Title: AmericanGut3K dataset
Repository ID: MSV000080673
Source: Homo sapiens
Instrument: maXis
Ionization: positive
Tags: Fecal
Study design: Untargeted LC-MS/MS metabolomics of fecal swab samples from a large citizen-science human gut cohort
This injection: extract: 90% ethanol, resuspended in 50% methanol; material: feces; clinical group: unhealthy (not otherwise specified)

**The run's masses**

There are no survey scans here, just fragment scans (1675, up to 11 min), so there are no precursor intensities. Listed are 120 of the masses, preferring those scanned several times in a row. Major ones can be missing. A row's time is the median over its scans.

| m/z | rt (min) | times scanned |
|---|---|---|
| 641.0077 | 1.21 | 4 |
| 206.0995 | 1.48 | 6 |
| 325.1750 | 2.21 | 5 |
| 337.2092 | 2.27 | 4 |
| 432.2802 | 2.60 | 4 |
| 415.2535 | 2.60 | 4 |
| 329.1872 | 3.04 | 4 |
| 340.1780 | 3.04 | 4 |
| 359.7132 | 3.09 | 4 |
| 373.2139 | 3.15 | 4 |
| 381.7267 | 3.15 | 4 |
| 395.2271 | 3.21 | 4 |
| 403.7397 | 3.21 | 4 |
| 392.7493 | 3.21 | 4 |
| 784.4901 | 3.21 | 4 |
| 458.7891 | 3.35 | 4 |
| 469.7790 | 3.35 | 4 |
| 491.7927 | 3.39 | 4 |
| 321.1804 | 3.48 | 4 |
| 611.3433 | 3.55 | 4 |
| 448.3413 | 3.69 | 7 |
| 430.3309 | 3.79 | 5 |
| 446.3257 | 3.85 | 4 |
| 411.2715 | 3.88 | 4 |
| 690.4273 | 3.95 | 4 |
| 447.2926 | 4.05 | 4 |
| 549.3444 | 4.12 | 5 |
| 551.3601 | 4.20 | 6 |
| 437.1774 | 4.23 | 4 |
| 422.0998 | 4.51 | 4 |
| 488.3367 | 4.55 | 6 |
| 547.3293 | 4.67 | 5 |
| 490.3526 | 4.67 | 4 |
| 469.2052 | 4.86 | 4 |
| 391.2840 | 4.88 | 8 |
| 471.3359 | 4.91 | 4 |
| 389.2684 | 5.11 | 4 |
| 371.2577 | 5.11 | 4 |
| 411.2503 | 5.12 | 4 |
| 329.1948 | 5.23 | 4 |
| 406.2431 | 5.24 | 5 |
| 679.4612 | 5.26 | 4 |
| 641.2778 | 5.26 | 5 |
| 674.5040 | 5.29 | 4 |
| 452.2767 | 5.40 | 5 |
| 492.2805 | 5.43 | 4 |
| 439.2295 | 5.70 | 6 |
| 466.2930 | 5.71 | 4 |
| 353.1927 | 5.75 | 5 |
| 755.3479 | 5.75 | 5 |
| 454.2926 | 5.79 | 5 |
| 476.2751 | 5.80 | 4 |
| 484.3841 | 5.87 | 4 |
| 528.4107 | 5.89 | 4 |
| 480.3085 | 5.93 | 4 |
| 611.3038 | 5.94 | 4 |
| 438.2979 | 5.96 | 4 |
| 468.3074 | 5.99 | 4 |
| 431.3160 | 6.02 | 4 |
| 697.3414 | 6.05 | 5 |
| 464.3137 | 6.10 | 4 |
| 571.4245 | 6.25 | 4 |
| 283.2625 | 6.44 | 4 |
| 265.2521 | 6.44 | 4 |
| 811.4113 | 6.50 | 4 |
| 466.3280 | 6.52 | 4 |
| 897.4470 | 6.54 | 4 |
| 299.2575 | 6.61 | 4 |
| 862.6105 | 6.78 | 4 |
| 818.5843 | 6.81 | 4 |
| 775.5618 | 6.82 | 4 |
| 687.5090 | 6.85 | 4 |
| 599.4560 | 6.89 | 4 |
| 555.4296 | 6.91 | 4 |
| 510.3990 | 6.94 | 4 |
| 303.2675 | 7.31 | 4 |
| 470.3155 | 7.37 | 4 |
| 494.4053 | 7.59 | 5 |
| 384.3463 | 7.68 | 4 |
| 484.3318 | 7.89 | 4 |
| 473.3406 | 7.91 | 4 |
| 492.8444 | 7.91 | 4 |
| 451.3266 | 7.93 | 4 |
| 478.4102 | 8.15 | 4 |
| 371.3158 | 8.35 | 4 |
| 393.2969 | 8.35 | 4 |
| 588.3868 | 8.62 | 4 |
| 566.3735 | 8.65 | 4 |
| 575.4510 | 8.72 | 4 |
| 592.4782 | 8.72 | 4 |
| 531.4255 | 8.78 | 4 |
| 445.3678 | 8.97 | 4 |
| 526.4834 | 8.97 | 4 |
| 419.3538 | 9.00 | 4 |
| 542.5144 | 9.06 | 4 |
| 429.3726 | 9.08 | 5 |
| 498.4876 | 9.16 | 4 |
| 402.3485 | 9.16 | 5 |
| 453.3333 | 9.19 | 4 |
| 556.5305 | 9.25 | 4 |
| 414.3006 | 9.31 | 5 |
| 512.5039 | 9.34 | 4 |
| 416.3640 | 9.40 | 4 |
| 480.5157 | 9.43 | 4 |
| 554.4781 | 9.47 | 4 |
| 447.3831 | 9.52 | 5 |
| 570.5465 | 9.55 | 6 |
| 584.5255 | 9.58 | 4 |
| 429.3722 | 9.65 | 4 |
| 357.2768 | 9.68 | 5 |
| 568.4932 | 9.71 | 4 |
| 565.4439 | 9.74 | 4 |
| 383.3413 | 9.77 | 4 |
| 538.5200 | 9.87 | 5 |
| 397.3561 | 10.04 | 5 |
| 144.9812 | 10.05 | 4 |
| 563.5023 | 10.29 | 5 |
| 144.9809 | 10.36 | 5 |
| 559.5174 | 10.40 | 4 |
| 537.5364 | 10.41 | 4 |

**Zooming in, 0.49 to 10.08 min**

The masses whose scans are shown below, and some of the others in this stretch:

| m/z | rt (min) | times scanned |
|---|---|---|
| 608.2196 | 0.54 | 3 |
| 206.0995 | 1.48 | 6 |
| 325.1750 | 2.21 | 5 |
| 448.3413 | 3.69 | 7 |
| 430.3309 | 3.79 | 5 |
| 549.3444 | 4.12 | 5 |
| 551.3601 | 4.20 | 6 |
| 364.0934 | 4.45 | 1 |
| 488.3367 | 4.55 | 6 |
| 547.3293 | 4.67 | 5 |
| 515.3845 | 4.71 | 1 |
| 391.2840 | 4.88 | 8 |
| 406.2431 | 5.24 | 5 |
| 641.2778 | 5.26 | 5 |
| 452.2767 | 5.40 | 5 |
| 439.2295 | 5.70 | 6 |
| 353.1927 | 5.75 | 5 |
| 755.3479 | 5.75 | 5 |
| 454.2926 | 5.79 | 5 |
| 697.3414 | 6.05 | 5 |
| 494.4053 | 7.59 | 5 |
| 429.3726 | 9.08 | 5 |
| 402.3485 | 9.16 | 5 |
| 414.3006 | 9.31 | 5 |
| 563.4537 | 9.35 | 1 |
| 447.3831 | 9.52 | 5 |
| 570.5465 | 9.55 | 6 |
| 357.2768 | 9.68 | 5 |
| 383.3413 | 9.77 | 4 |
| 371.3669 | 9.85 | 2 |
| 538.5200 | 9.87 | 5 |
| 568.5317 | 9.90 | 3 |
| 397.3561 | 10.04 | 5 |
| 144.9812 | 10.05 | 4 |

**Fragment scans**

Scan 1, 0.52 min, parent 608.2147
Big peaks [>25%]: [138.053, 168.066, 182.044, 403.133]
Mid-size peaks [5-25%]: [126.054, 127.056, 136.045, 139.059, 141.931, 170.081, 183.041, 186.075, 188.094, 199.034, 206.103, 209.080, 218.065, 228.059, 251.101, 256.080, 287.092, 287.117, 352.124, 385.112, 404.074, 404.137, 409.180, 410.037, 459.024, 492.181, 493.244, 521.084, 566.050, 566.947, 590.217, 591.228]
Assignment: Ion formula probably C25H38NO16+. This scan alone may not settle the call. Estimated probability 0.78.
Annotated peaks:
  385.112 C17H21O10+
  352.124 C13H22NO10+
  287.092 C16H15O5+
  256.080 C11H14NO6+
  218.065 C8H12NO6+
  209.080 C11H13O4+
  206.103 C8H16NO5+
  186.075 C8H12NO4+
  182.044 C8H8NO4+
  170.081 C8H12NO3+
  168.066 C8H10NO3+
  126.054 C6H8NO2+

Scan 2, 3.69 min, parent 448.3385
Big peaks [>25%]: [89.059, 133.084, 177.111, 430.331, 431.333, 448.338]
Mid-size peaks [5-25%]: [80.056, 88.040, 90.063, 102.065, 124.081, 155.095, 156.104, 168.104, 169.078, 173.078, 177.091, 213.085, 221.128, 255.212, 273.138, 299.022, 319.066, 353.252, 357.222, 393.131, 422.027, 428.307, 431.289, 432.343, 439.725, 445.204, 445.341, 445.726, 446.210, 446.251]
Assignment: By mass alone: 102.065 C3H8N3O+, 89.059 C4H9O2+, 88.040 C3H6NO2+. Often a marker: 89.059 (polyethylene glycol unit); isomers are possible. Formula: undetermined. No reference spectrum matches.

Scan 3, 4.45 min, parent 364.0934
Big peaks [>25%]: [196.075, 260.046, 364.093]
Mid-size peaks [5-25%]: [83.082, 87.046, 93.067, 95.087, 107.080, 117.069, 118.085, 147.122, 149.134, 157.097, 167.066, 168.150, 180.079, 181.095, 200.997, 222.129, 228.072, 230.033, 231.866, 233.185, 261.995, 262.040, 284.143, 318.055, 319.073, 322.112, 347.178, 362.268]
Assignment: By mass alone: 118.085 C5H12NO2+, 117.069 C9H9+. Formula: undetermined. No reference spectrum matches.

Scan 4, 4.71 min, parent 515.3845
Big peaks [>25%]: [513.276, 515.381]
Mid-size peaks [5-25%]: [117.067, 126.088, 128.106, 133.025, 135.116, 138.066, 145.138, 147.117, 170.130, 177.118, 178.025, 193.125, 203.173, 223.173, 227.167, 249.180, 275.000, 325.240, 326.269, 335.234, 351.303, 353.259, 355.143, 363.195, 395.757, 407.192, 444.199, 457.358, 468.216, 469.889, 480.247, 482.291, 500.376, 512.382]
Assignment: By mass alone: 147.117 C11H15+, 135.116 C10H15+. Formula: undetermined. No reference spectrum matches.

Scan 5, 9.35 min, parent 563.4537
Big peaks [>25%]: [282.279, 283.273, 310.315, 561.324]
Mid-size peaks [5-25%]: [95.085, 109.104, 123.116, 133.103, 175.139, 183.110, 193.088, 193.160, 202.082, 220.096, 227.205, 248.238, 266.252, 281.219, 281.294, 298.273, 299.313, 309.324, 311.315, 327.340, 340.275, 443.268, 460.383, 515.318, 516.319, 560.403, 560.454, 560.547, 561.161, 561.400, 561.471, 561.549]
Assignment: By mass alone: 123.116 C9H15+, 95.085 C7H11+. Formula: undetermined. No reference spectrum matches.

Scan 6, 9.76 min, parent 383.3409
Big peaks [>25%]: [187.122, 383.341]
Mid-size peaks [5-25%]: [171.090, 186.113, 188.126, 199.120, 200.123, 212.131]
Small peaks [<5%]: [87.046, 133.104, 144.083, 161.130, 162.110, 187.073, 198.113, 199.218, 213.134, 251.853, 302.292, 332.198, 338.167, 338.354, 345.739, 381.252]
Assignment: Ion formula probably C26H43N2+. This scan alone may not settle the call.

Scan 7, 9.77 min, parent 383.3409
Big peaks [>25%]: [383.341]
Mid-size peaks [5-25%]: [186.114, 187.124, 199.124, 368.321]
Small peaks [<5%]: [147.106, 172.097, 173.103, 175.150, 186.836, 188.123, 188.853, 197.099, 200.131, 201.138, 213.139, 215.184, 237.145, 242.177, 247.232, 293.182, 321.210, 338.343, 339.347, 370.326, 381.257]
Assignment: Ion formula probably C26H43N2+. This scan alone may not settle the call.

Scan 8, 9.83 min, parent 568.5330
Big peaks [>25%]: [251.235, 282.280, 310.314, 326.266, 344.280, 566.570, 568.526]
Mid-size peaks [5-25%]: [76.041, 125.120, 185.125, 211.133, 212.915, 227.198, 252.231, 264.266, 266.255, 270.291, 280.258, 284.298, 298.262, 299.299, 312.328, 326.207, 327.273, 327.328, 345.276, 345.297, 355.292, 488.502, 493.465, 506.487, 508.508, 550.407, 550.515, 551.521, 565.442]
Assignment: Ion formula probably C35H70NO4+. This scan alone may not settle the call.

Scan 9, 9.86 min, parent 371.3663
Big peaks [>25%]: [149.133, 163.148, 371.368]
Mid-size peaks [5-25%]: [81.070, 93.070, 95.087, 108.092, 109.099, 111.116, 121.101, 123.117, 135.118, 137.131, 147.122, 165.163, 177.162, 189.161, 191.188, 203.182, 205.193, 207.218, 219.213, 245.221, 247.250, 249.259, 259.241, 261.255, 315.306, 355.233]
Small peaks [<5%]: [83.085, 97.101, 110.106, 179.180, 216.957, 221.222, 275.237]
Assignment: Ion formula C27H47+; adduct and structure open. This scan alone may not settle the call. Estimated probability 0.96.
Annotated peaks:
  371.368 precursor
  315.306 C23H39+ loss of C4H8
  259.241 C19H31+
  179.180 C13H23+
  177.162 C13H21+
  165.163 C12H21+
  163.148 C12H19+
  149.133 C11H17+
  137.131 C10H17+
  135.118 C10H15+
  123.117 C9H15+
  121.101 C9H13+
  111.116 C8H15+
  97.101 C7H13+
  93.070 C7H9+
  83.085 C6H11+
  81.070 C6H9+

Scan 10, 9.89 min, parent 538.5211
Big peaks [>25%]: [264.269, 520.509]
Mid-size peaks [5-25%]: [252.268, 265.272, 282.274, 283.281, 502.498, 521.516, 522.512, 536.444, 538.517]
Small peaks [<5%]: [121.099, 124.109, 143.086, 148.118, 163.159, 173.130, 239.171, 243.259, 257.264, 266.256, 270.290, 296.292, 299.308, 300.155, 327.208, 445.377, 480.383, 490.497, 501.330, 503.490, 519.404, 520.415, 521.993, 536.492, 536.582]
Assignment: Likely the lipid Cer 34:1;O2 (C34H67NO3, [M+H]+). This scan alone may not settle the call. Estimated probability 0.83.
Annotated peaks:
  538.517 precursor
  520.509 C34H66NO2+ loss of H2O
  502.498 C34H64NO+ loss of 2 H2O
  264.269 C18H34N+
  252.268 C17H34N+

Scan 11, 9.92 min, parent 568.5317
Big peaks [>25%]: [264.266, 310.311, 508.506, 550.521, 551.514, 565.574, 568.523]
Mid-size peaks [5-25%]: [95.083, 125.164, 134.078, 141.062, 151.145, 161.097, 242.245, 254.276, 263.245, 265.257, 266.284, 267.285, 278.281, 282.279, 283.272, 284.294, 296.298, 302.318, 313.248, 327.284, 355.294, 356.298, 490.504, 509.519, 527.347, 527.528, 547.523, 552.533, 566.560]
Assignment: Losses from the precursor: H2O to 550.521. Candidate ion formulas, none certain: C35H70NO4+ 0.89. The first would be C35H69NO4 as [M+H]+. If C35H70NO4+: fragment formulas: 550.521 C35H68NO3+, 508.506 C33H66NO2+, 310.311 C20H40NO+, 284.294 C18H38NO+, 282.279 C18H36NO+, 266.284 C18H36N+, 264.266 C18H34N+. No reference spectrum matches.

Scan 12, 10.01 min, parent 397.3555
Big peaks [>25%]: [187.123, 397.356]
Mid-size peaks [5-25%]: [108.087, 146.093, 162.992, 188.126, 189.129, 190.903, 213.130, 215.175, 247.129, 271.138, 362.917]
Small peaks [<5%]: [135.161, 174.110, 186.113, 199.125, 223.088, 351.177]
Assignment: Ion formula probably C27H45N2+. This scan alone may not settle the call.

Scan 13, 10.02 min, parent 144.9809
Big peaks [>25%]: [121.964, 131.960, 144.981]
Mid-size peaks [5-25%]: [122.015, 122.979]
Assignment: Ion formula probably C2H7ClO3P+. This scan alone may not settle the call. Much of the strong signal is not assigned to this ion.

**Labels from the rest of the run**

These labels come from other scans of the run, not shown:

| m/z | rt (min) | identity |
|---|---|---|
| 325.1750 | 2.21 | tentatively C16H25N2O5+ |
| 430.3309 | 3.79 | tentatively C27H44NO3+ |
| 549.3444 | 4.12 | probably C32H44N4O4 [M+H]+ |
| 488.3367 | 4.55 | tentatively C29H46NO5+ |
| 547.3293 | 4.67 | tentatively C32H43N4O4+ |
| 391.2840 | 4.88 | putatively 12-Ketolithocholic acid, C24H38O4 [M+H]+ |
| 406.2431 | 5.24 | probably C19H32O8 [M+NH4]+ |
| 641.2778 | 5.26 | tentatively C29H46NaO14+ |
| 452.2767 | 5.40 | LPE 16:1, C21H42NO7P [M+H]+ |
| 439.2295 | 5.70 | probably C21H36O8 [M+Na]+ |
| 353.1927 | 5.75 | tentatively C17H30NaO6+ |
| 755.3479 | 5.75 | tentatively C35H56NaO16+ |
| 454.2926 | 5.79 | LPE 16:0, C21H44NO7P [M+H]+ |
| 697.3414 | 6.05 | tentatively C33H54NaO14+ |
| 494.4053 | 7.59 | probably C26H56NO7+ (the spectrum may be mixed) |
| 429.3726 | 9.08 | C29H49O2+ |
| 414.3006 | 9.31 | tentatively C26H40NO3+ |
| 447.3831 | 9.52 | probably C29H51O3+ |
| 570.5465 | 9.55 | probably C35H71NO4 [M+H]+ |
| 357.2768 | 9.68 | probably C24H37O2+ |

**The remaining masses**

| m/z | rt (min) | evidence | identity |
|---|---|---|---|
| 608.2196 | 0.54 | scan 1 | tentatively C25H38NO16+ |
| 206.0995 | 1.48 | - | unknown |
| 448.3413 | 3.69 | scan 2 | unknown |
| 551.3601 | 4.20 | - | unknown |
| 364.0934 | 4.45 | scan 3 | unknown |
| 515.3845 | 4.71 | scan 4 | unknown |
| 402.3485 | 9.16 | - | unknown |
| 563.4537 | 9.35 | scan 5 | unknown |
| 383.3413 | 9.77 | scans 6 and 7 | tentatively C26H43N2+ |
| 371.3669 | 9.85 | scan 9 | probably C27H47+ |
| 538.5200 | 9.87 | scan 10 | likely Cer 34:1;O2, C34H67NO3 [M+H]+ |
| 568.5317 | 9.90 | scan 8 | tentatively C35H70NO4+ |
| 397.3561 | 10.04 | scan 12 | tentatively C27H45N2+ |
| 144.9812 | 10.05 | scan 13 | tentatively C2H7ClO3P+ (the spectrum may be mixed) |